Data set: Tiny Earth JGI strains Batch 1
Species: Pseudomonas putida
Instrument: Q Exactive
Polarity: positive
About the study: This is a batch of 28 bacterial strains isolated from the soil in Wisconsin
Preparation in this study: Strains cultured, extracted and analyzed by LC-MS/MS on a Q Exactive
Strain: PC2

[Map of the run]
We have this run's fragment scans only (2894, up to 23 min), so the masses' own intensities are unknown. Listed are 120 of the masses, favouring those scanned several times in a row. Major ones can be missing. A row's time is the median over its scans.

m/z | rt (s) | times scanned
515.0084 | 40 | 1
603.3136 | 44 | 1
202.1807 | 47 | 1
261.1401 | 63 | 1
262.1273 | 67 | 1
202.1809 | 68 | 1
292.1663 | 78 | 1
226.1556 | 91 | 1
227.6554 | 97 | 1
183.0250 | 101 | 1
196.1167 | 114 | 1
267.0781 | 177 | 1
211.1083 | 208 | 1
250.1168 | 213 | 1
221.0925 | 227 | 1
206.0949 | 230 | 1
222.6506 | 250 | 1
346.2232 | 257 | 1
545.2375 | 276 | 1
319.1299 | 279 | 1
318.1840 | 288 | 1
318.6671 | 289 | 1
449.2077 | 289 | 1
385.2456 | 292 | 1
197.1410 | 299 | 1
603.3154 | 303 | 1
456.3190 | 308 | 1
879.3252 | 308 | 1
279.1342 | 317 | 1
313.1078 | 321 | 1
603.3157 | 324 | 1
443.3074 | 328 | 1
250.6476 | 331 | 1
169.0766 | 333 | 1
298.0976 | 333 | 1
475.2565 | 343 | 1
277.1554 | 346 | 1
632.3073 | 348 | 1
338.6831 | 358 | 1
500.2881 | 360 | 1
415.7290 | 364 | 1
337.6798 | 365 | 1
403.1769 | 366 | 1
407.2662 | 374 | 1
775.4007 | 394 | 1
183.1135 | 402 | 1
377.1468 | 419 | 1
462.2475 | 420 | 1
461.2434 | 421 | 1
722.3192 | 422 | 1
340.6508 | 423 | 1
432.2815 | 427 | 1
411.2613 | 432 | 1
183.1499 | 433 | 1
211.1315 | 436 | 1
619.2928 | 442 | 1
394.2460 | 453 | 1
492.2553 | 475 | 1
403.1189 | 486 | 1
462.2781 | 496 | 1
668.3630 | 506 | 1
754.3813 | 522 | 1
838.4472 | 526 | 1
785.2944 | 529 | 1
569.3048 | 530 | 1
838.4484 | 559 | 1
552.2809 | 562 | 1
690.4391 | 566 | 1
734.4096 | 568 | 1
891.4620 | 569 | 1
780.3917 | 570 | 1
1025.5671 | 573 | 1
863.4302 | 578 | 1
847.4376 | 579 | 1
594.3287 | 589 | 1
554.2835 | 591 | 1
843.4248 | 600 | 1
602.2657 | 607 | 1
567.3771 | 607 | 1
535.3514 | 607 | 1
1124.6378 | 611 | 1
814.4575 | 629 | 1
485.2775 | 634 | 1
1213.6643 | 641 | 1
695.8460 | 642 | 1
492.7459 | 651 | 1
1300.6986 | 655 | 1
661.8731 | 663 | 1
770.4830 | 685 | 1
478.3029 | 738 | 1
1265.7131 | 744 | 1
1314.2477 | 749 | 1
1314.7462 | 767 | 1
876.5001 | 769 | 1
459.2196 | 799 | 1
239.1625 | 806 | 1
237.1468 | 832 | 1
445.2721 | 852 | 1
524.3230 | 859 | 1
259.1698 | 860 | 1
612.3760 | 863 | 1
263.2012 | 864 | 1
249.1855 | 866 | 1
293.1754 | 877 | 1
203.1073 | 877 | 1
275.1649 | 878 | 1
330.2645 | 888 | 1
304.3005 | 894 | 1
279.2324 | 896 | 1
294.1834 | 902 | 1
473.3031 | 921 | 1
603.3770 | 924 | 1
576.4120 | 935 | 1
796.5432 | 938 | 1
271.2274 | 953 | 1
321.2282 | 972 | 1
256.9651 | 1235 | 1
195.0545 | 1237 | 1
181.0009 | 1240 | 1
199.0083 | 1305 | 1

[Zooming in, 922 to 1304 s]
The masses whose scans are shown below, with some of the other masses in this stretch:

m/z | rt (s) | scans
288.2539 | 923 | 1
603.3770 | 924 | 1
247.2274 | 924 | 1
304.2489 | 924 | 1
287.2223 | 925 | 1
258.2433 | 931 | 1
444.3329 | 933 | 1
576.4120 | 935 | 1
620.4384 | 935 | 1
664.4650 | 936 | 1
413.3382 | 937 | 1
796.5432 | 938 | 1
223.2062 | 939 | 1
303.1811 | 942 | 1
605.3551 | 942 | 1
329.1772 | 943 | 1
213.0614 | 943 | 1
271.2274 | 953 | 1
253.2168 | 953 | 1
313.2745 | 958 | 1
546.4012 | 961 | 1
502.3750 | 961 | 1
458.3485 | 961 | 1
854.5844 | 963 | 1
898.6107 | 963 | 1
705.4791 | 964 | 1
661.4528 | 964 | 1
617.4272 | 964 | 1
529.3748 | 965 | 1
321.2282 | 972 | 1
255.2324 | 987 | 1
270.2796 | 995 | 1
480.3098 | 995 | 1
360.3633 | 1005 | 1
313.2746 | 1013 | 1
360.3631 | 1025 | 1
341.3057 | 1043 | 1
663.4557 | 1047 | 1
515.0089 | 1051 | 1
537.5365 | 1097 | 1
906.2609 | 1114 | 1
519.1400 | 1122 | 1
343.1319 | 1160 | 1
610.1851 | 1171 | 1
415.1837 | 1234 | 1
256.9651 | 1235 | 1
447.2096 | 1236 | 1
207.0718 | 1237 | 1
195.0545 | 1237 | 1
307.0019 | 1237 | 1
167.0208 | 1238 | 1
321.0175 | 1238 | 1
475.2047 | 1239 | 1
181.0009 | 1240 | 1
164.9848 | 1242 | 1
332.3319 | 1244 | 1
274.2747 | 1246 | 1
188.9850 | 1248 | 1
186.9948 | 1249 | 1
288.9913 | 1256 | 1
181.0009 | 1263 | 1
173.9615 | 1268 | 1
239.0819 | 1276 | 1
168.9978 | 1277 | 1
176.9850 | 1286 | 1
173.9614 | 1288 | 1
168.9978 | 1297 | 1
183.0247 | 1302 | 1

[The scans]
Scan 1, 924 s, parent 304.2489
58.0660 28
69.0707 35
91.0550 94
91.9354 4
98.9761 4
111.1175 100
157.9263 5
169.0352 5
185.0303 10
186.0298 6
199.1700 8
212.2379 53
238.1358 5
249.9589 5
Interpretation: The ion is C16H34NO4+.
Fragment ions: m/z 212.2379 C14H30N+ (loss of C2H4O4); m/z 199.1700 C12H23O2+; m/z 111.1175 C8H15+; m/z 91.0550 C7H7+; m/z 69.0707 C5H9+

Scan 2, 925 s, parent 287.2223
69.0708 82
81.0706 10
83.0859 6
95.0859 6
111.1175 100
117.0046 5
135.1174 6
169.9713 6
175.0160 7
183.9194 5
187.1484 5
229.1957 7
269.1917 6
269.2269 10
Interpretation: Likely 2,2,4-Trimethyl-1,3-pentadienol diisobutyrate, CC(C)C(=O)OCC(C)(C)C(OC(=O)C(C)C)C(C)C (C16H30O4, [M+H]+). Likely class: Carboxylic acids and derivatives.
Fragment ions: m/z 187.1484 C14H19+; m/z 135.1174 C10H15+; m/z 111.1175 C8H15+; m/z 95.0859 C7H11+; m/z 83.0859 C6H11+; m/z 81.0706 C6H9+; m/z 69.0708 C5H9+
Chance of each structure for C16H30O4 [M+H]+: 0.88 2,2,4-Trimethyl-1,3-pentadienol diisobutyrate, CC(C)C(=O)OCC(C)(C)C(OC(=O)C(C)C)C(C)C; 0.12 other

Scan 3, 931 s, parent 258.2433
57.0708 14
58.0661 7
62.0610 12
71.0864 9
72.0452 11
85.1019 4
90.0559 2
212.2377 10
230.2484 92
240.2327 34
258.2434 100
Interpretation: C15H32NO2+; most likely C15H31NO2 as [M+H]+. No structure assigned. Likely class: Carboxylic acids and derivatives.
Fragment ions: m/z 258.2434 C15H32NO2+ precursor; m/z 240.2327 C15H30NO+ (loss of H2O); m/z 230.2484 C14H32NO+ (loss of CO); m/z 212.2377 C14H30N+ (loss of CH2O2); m/z 85.1019 C6H13+; m/z 72.0452 C3H6NO+; m/z 71.0864 C5H11+; m/z 62.0610 C2H8NO+; m/z 58.0661 C3H8N+; m/z 57.0708 C4H9+
Chance of each structure for C15H31NO2 [M+H]+: 0.20 CCCCCCCCCCCCN(C=O)CCO (in silico); 0.80 other

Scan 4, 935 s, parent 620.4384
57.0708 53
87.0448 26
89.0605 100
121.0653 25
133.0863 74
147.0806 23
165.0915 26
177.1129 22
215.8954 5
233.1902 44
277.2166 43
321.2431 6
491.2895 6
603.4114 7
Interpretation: C32H62NO10+; most likely C32H58O10 as [M+NH4]+. No structure assigned.
Fragment ions: m/z 603.4114 C32H59O10+ (loss of NH3); m/z 321.2431 C20H33O3+; m/z 277.2166 C18H29O2+; m/z 233.1902 C16H25O+; m/z 177.1129 C8H17O4+; m/z 165.0915 C10H13O2+; m/z 147.0806 C10H11O+; m/z 133.0863 C6H13O3+; m/z 121.0653 C8H9O+; m/z 89.0605 C4H9O2+; m/z 87.0448 C4H7O2+; m/z 57.0708 C4H9+
Chance of each structure for C32H58O10 [M+NH4]+: 0.48 Igepal CA, CC(C)(C)CC(C)(C)c1ccc(OCCOCCOCCOCCOCCOCCOCCOCCOCCO)cc1; 0.10 CCCCCCCCc1ccc(OCCOCCOCCOCCOCCOCCOCCOCCOCCO)cc1; 0.42 other

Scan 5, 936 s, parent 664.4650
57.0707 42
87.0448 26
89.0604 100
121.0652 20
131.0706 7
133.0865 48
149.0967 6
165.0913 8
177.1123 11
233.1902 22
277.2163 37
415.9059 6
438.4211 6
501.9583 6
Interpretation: C34H66NO11+; most likely C34H62O11 as [M+NH4]+. No structure assigned.
Fragment ions: m/z 277.2163 C18H29O2+; m/z 233.1902 C16H25O+; m/z 177.1123 C8H17O4+; m/z 165.0913 C10H13O2+; m/z 149.0967 C10H13O+; m/z 133.0865 C6H13O3+; m/z 131.0706 C6H11O3+; m/z 121.0652 C8H9O+; m/z 89.0604 C4H9O2+; m/z 87.0448 C4H7O2+; m/z 57.0707 C4H9+
Chance of each structure for C34H62O11 [M+NH4]+: 0.48 Oxtoxynol-10, CC(C)(C)CC(C)(C)c1ccc(OCCOCCOCCOCCOCCOCCOCCOCCOCCOCCO)cc1; 0.10 CCCCCCCCc1ccc(OCCOCCOCCOCCOCCOCCOCCOCCOCCOCCO)cc1; 0.42 other

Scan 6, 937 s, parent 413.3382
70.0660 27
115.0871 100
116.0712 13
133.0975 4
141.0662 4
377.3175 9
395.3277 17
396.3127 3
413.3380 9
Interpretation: C23H45N2O4+; most likely C23H44N2O4 as [M+H]+. No structure assigned. Likely class: Carboxylic acids and derivatives.
Fragment ions: m/z 413.3380 C23H45N2O4+ precursor; m/z 395.3277 C23H43N2O3+ (loss of H2O); m/z 377.3175 C23H41N2O2+ (loss of 2 H2O); m/z 141.0662 C6H9N2O2+; m/z 116.0712 C5H10NO2+; m/z 115.0871 C5H11N2O+; m/z 70.0660 C4H8N+

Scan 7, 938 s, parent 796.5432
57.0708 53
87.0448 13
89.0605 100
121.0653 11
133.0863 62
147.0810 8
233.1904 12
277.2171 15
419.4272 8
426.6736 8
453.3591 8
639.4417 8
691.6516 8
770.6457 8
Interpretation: C40H78NO14+; most likely C40H74O14 as [M+NH4]+. No structure assigned. Likely class: Benzene and substituted derivatives.
Fragment ions: m/z 453.3591 C27H49O5+; m/z 419.4272 C29H55O+; m/z 277.2171 C18H29O2+; m/z 233.1904 C16H25O+; m/z 147.0810 C10H11O+; m/z 133.0863 C6H13O3+; m/z 121.0653 C8H9O+; m/z 89.0605 C4H9O2+; m/z 87.0448 C4H7O2+; m/z 57.0708 C4H9+
Chance of each structure for C40H74O14 [M+NH4]+: 0.48 Triton X-100.13, CC(C)(C)CC(C)(C)c1ccc(OCCOCCOCCOCCOCCOCCOCCOCCOCCOCCOCCOCCOCCO)cc1; 0.15 CCCCCCCCc1ccc(OCCOCCOCCOCCOCCOCCOCCOCCOCCOCCOCCOCCOCCO)cc1; 0.37 other

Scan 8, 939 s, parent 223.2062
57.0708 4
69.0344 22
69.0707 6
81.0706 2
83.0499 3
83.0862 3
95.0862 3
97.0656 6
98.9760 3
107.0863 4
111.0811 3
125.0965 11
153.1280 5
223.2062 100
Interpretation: C15H27O+; most likely C15H26O as [M+H]+. No structure assigned.
Fragment ions: m/z 223.2062 C15H27O+ precursor; m/z 153.1280 C10H17O+ (loss of C5H10); m/z 125.0965 C8H13O+ (loss of C7H14); m/z 111.0811 C7H11O+; m/z 107.0863 C8H11+; m/z 97.0656 C6H9O+; m/z 95.0862 C7H11+; m/z 83.0862 C6H11+; m/z 83.0499 C5H7O+; m/z 81.0706 C6H9+; m/z 69.0707 C5H9+; m/z 69.0344 C4H5O+; m/z 57.0708 C4H9+
Chance of each structure for C15H26O [M+H]+: 0.43 3-heptyl-5,5-dimethylcyclohex-2-en-1-one, CCCCCCCC1=CC(=O)CC(C)(C)C1; 0.57 other

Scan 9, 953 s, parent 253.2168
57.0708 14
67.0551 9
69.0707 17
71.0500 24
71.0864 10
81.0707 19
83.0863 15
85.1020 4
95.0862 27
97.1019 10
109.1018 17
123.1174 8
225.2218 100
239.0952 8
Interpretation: The ion is C16H29O2+. Likely class: Fatty Acyls.
Fragment ions: m/z 225.2218 C15H29O+ (loss of CO); m/z 123.1174 C9H15+; m/z 109.1018 C8H13+; m/z 97.1019 C7H13+; m/z 95.0862 C7H11+; m/z 83.0863 C6H11+; m/z 81.0707 C6H9+; m/z 71.0864 C5H11+; m/z 71.0500 C4H7O+; m/z 69.0707 C5H9+; m/z 67.0551 C5H7+; m/z 57.0708 C4H9+

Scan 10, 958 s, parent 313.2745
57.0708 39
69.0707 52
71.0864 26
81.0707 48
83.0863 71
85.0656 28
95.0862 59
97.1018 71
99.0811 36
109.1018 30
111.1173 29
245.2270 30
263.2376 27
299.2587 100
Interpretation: The ion is C19H37O3+. Likely class: Fatty Acyls.
Fragment ions: m/z 299.2587 C18H35O3+ (loss of CH2); m/z 263.2376 C18H31O+; m/z 245.2270 C18H29+; m/z 111.1173 C8H15+; m/z 109.1018 C8H13+; m/z 99.0811 C6H11O+; m/z 97.1018 C7H13+; m/z 95.0862 C7H11+; m/z 85.0656 C5H9O+; m/z 83.0863 C6H11+; m/z 81.0707 C6H9+; m/z 71.0864 C5H11+; m/z 69.0707 C5H9+; m/z 57.0708 C4H9+

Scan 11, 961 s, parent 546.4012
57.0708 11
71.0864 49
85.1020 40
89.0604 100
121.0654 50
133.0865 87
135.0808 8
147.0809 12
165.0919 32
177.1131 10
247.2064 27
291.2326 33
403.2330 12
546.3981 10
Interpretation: C29H56NO8+; most likely C29H52O8 as [M+NH4]+. No structure assigned. Likely class: Phenol ethers.
Fragment ions: m/z 546.3981 C29H56NO8+ precursor; m/z 403.2330 C20H35O8+; m/z 291.2326 C19H31O2+; m/z 247.2064 C17H27O+; m/z 165.0919 C10H13O2+; m/z 147.0809 C10H11O+; m/z 135.0808 C9H11O+; m/z 121.0654 C8H9O+; m/z 85.1020 C6H13+; m/z 71.0864 C5H11+; m/z 57.0708 C4H9+
Chance of each structure for C29H52O8 [M+NH4]+: 0.49 CCCCCCCCCc1ccc(OCCOCCOCCOCCOCCOCCOCCO)cc1; 0.06 CCCCCCC(C)(C)c1ccc(OCCOCCOCCOCCOCCOCCOCCO)cc1; 0.05 CCC(C)CCC(CC)c1ccc(OCCOCCOCCOCCOCCOCCOCCO)cc1; 0.03 CC(C)CCCCCCc1ccc(OCCOCCOCCOCCOCCOCCOCCO)cc1; 0.37 other

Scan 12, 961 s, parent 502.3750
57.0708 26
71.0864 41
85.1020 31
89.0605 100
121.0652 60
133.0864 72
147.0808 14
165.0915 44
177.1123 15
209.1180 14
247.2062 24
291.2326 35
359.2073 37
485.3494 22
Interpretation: The ion is C27H52NO7+. Likely class: Benzene and substituted derivatives.
Fragment ions: m/z 485.3494 C27H49O7+ (loss of NH3); m/z 359.2073 C18H31O7+; m/z 247.2062 C17H27O+; m/z 209.1180 C12H17O3+; m/z 165.0915 C10H13O2+; m/z 147.0808 C10H11O+; m/z 121.0652 C8H9O+; m/z 85.1020 C6H13+; m/z 71.0864 C5H11+; m/z 57.0708 C4H9+

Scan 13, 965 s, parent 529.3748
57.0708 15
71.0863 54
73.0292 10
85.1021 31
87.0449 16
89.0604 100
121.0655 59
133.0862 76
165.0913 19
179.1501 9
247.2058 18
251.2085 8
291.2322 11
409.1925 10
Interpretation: Elutes with scan 11, and together they fit one molecule, C29H52O8, as [M+NH4]+ there and [M+H]+ here. [M+H]+ of C29H52O8; a weak lead is CCCCCCCCCc1ccc(OCCOCCOCCOCCOCCOCCOCCO)cc1 or something close to it. Likely class: Phenol ethers.
Fragment ions: m/z 291.2322 C19H31O2+; m/z 247.2058 C17H27O+; m/z 165.0913 C10H13O2+; m/z 121.0655 C8H9O+; m/z 87.0449 C4H7O2+; m/z 85.1021 C6H13+; m/z 73.0292 C3H5O2+; m/z 71.0863 C5H11+; m/z 57.0708 C4H9+
Chance of each structure for C29H52O8 [M+H]+: 0.43 CCCCCCCCCc1ccc(OCCOCCOCCOCCOCCOCCOCCO)cc1; 0.05 CCCCCCC(C)(C)c1ccc(OCCOCCOCCOCCOCCOCCOCCO)cc1; 0.03 CCCCCCCCCc1ccccc1OCCOCCOCCOCCOCCOCCOCCO; 0.49 other

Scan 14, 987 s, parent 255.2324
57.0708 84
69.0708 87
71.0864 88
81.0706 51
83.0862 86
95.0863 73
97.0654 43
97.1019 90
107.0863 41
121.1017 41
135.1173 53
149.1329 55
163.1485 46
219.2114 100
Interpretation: The ion is C16H31O2+. Likely class: Fatty Acyls.
Fragment ions: m/z 219.2114 C16H27+ (loss of 2 H2O); m/z 135.1173 C10H15+; m/z 121.1017 C9H13+; m/z 107.0863 C8H11+; m/z 97.1019 C7H13+; m/z 97.0654 C6H9O+; m/z 95.0863 C7H11+; m/z 83.0862 C6H11+; m/z 81.0706 C6H9+; m/z 71.0864 C5H11+; m/z 69.0708 C5H9+; m/z 57.0708 C4H9+

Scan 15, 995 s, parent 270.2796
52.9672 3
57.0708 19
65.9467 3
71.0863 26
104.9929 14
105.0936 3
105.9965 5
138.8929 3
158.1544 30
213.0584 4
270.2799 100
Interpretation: C17H36NO+; most likely C17H35NO as [M+H]+. No structure assigned.
Fragment ions: m/z 270.2799 C17H36NO+ precursor; m/z 158.1544 C9H20NO+; m/z 71.0863 C5H11+; m/z 57.0708 C4H9+
Chance of each structure for C17H35NO [M+H]+: 0.28 N,N-bis(2-ethylhexyl)formamide, CCCCC(CC)CN(C=O)CC(CC)CCCC; 0.06 N,N-dioctylformamide, CCCCCCCCN(C=O)CCCCCCCC; 0.04 N-octylnonanamide, CCCCCCCCNC(=O)CCCCCCCC; 0.62 other

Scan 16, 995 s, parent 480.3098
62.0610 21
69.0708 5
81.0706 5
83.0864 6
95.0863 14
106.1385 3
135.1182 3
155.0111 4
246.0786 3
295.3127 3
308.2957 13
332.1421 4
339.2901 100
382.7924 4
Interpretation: Lipid: LPE 18:1 (C23H46NO7P, [M+H]+).
Fragment ions: m/z 339.2901 C21H39O3+; m/z 308.2957 C20H38NO+; m/z 155.0111 C3H8O5P+; m/z 95.0863 C7H11+; m/z 83.0864 C6H11+; m/z 81.0706 C6H9+; m/z 69.0708 C5H9+; m/z 62.0610 C2H8NO+

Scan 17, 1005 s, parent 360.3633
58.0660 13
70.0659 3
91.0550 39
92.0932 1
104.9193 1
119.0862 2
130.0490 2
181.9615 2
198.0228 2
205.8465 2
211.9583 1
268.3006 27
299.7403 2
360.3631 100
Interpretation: Cetalkonium, CCCCCCCCCCCCCCCC[N+](C)(C)Cc1ccccc1 or a close isomer (C25H46N, [M]+). Likely class: Benzene and substituted derivatives.
Fragment ions: m/z 360.3631 C25H46N+ precursor; m/z 268.3006 C18H38N+ (loss of C7H8); m/z 119.0862 C9H11+; m/z 91.0550 C7H7+; m/z 70.0659 C4H8N+; m/z 58.0660 C3H8N+

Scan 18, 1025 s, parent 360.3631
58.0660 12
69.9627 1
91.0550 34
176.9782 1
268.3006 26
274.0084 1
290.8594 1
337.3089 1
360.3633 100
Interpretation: Cetalkonium, CCCCCCCCCCCCCCCC[N+](C)(C)Cc1ccccc1 or a close isomer (C25H46N, [M]+). Likely class: Benzene and substituted derivatives.
Fragment ions: m/z 360.3633 C25H46N+ precursor; m/z 268.3006 C18H38N+ (loss of C7H8); m/z 91.0550 C7H7+; m/z 58.0660 C3H8N+

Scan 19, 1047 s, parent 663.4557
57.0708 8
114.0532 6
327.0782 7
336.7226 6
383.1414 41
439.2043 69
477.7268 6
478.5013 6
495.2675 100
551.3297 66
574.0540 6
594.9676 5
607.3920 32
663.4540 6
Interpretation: Formula C42H63O4P, ion [M+H]+. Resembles Tris(2,4-di-tert-butylphenyl)phosphate (CC(C)(C)c1ccc(OP(=O)(Oc2ccc(C(C)(C)C)cc2C(C)(C)C)Oc2ccc(C(C)(C)C)cc2C(C)(C)C)c(C(C)(C)C)c1) but not peak for peak; possibly an isomer. (Organic acids and derivatives > Organic phosphoric acids and derivatives).
Fragment ions: m/z 663.4540 C42H64O4P+ precursor; m/z 607.3920 C38H56O4P+ (loss of C4H8); m/z 551.3297 C34H48O4P+; m/z 495.2675 C30H40O4P+; m/z 439.2043 C26H32O4P+; m/z 383.1414 C22H24O4P+

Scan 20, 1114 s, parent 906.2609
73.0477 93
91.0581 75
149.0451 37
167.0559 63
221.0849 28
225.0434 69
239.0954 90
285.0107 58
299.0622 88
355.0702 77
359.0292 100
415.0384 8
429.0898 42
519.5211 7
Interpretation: Likely siloxane background ion.

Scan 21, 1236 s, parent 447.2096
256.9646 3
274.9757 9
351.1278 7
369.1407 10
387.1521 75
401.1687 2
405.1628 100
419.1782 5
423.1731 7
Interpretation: Ranked ion formulas (unconfirmed): C28H32O3P+, score 0.12. Mass differences fit C3H6 to 405.1628.

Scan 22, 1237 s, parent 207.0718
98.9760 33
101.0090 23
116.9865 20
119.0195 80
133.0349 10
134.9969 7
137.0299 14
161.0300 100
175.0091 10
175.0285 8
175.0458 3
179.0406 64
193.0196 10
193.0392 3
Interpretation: Mass differences fit C2H4 to 179.0406, C2H6O to 161.0300.

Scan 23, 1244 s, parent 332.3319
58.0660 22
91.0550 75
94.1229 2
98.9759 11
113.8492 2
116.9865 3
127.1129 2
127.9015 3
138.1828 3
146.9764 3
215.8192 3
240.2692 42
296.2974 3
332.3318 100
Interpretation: Ranked ion formulas (unconfirmed): C23H42N+, score 0.63. Assuming C23H42N+: fragments: 240.2692 C16H34N+, 91.0550 C7H7+, 58.0660 C3H8N+.

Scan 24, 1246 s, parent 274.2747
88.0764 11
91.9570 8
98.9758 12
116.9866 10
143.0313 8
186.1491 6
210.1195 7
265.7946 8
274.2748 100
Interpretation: Tentative composition C16H36NO2+.

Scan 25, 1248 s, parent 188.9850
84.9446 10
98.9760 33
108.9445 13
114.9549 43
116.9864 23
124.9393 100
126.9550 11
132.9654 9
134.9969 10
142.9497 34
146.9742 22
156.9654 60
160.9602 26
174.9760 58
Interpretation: Likely inorganic or metal-containing ion.

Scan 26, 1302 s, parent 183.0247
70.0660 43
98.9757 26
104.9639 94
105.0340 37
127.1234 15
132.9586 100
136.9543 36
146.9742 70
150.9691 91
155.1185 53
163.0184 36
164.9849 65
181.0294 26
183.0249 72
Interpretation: Mass differences fit HF to 163.0184.

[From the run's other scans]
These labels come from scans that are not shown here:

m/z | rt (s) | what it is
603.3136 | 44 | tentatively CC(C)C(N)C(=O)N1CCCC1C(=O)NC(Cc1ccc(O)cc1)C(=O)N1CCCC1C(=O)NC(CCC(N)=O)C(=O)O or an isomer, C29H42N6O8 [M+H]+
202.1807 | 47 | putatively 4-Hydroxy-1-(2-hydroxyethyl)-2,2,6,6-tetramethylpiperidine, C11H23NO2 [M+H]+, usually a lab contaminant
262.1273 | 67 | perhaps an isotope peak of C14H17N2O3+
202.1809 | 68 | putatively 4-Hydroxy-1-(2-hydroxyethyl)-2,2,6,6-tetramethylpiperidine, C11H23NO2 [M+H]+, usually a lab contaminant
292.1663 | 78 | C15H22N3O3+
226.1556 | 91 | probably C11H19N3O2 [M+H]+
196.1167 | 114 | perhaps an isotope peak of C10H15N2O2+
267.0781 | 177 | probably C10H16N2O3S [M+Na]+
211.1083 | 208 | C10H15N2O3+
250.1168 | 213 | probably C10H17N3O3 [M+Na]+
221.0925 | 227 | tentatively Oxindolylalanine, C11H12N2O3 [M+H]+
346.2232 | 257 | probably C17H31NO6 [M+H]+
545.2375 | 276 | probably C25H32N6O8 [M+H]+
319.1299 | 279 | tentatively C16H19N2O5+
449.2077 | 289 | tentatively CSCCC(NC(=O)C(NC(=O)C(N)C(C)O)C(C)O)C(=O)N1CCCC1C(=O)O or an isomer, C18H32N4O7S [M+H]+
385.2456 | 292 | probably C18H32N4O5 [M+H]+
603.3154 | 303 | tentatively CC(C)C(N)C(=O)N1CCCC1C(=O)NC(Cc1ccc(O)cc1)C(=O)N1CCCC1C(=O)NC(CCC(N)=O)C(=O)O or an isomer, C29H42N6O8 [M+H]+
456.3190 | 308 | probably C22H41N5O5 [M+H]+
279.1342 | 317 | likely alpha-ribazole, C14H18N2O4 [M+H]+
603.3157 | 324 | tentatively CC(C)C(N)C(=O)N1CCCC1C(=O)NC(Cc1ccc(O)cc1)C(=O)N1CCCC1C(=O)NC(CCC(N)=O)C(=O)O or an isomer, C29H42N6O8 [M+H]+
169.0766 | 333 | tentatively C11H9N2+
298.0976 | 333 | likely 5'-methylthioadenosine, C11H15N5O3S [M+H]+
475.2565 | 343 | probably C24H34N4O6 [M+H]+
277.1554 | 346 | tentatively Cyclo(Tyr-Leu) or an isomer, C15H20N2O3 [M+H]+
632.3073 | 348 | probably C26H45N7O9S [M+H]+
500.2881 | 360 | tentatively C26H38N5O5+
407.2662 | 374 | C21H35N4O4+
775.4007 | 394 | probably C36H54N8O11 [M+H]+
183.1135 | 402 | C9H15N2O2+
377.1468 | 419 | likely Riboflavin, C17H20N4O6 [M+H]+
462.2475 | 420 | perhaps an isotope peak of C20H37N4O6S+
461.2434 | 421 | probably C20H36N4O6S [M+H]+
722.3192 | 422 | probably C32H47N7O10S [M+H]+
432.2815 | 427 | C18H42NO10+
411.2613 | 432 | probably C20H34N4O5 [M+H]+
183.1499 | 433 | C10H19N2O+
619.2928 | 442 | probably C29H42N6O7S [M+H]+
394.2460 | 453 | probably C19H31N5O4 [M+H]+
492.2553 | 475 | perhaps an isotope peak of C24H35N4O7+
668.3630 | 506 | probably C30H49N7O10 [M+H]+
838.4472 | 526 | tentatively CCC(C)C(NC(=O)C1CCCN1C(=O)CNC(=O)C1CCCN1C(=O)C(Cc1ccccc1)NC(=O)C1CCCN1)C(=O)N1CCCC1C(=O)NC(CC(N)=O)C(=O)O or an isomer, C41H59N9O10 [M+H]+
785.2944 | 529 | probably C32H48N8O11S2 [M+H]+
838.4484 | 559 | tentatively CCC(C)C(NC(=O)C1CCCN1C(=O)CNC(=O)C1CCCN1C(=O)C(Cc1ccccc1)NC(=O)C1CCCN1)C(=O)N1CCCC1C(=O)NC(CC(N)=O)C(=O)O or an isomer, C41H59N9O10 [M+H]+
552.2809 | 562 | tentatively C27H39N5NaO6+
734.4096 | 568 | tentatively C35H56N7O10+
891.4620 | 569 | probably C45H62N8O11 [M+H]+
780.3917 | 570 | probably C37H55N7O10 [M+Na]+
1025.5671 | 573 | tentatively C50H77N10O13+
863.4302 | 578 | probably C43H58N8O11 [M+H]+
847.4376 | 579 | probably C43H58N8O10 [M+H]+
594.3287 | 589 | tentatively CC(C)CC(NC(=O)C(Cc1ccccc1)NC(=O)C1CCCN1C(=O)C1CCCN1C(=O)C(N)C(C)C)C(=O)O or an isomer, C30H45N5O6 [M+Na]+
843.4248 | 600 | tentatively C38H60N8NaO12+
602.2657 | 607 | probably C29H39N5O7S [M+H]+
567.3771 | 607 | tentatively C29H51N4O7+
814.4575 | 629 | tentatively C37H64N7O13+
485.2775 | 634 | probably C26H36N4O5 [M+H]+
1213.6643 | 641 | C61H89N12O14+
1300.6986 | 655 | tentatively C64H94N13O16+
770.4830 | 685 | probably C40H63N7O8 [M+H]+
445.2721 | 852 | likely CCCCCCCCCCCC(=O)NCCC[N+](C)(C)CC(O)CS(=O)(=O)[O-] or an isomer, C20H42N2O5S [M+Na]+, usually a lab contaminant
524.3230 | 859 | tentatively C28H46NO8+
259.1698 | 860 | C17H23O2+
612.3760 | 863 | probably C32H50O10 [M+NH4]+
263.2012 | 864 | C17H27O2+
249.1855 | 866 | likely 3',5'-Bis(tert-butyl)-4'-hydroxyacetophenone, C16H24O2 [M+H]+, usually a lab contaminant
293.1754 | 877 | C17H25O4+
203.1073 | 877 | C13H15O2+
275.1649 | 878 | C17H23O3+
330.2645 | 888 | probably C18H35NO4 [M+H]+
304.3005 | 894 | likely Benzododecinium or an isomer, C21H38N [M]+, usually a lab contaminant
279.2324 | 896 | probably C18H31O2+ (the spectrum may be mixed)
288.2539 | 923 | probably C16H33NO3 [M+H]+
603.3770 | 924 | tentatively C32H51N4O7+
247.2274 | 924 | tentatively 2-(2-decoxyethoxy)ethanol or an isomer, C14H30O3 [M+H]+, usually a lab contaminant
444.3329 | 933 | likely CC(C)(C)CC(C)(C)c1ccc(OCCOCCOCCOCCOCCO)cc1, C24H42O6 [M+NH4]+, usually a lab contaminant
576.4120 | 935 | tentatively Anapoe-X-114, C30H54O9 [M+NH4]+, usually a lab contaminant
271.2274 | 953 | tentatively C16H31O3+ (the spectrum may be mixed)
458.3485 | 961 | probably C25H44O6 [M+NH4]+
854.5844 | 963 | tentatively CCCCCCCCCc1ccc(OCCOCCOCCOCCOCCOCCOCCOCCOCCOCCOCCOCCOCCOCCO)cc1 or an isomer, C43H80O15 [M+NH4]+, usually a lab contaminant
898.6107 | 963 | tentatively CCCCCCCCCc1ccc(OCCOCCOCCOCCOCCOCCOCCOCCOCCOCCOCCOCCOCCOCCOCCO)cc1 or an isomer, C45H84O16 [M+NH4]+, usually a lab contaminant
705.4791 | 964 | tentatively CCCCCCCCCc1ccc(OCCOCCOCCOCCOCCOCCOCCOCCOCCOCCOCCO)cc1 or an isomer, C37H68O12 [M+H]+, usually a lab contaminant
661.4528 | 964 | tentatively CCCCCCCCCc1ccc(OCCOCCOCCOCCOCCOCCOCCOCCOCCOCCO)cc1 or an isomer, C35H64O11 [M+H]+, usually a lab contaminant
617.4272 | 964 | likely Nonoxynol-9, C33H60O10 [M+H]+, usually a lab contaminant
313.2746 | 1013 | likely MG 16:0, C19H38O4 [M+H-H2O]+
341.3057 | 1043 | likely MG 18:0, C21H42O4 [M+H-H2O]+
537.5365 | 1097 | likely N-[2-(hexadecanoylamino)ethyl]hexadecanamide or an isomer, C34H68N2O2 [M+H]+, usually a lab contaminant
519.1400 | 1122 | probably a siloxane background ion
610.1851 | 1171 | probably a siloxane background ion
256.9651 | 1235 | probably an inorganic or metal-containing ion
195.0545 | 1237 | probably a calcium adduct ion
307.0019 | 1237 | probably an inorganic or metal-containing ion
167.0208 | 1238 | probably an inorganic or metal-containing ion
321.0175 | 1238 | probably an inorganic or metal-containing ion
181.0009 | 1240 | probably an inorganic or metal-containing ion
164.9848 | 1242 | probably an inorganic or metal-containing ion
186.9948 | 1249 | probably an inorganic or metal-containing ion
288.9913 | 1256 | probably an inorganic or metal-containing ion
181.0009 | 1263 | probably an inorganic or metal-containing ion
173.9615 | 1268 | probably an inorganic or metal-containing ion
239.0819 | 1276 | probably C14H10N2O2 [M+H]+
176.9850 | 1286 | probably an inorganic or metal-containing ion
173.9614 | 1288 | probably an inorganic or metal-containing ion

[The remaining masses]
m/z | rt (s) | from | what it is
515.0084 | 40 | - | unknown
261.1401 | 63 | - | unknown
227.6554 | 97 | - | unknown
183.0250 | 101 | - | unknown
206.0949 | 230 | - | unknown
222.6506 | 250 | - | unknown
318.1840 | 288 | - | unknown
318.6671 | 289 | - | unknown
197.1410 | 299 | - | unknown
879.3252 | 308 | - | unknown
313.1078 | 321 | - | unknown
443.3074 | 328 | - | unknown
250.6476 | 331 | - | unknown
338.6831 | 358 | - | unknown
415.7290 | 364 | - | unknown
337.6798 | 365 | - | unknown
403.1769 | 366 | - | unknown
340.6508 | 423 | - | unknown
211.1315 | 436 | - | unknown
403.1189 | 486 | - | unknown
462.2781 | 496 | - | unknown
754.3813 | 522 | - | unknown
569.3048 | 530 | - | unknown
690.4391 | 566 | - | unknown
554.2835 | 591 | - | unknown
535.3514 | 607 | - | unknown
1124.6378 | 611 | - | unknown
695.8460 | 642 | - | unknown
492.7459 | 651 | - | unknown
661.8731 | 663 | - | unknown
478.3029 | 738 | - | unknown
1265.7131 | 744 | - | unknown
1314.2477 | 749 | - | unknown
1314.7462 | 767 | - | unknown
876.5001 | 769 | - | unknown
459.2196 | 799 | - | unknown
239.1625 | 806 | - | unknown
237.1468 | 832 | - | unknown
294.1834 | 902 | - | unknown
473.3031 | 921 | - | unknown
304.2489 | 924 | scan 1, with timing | probably [M+NH4]+ of the molecule that gives 287.2223 (C16H30O4), usually a lab contaminant
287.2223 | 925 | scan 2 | likely 2,2,4-Trimethyl-1,3-pentadienol diisobutyrate, C16H30O4 [M+H]+, usually a lab contaminant
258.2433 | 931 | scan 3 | probably C15H31NO2 [M+H]+
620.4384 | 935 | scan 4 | probably C32H58O10 [M+NH4]+, in a PEG-type series, so probably a contaminant
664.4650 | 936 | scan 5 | probably C34H62O11 [M+NH4]+, in a PEG-type series, so probably a contaminant
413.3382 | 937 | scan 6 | probably C23H44N2O4 [M+H]+
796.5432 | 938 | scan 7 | probably C40H74O14 [M+NH4]+
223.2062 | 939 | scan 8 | probably C15H26O [M+H]+
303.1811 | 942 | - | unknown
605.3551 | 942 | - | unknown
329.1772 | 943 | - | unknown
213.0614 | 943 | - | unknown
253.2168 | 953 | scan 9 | C16H29O2+
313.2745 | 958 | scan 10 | C19H37O3+
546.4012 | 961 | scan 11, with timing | probably [M+NH4]+ of the molecule that gives 529.3748 (tentatively CCCCCCCCCc1ccc(OCCOCCOCCOCCOCCOCCOCCO)cc1 or an isomer), usually a lab contaminant
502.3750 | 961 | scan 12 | C27H52NO7+
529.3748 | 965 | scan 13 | tentatively CCCCCCCCCc1ccc(OCCOCCOCCOCCOCCOCCOCCO)cc1 or an isomer, C29H52O8 [M+H]+, usually a lab contaminant
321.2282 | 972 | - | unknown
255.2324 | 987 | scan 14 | C16H31O2+
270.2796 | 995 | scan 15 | probably C17H35NO [M+H]+
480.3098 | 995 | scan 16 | LPE 18:1, C23H46NO7P [M+H]+
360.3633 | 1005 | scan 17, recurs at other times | Cetalkonium or an isomer, C25H46N [M]+, usually a lab contaminant (perhaps background, or a peak's tail)
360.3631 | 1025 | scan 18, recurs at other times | Cetalkonium or an isomer, C25H46N [M]+, usually a lab contaminant (perhaps background, or a peak's tail)
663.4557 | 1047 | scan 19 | tentatively Tris(2,4-di-tert-butylphenyl)phosphate or an isomer, C42H63O4P [M+H]+, usually a lab contaminant
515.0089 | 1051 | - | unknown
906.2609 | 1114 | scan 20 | probably a siloxane background ion
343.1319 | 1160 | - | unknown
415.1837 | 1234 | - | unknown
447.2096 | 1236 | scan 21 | unknown
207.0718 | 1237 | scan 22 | unknown
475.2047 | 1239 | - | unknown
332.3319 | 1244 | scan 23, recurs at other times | unknown (perhaps background, or a peak's tail)
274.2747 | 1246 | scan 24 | tentatively C16H36NO2+
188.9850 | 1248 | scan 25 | probably an inorganic or metal-containing ion
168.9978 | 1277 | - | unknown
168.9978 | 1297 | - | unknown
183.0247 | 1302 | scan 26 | unknown
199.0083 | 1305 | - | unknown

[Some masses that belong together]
- At 925 s, 2 masses probably come from one molecule, likely 2,2,4-Trimethyl-1,3-pentadienol diisobutyrate (C16H30O4), usually a lab contaminant: 287.2223 [M+H]+ and 304.2489 [M+NH4]+.
- At 965 s, 2 masses probably come from one molecule, tentatively CCCCCCCCCc1ccc(OCCOCCOCCOCCOCCOCCOCCO)cc1 or an isomer (C29H52O8), usually a lab contaminant: 529.3748 [M+H]+ and 546.4012 [M+NH4]+.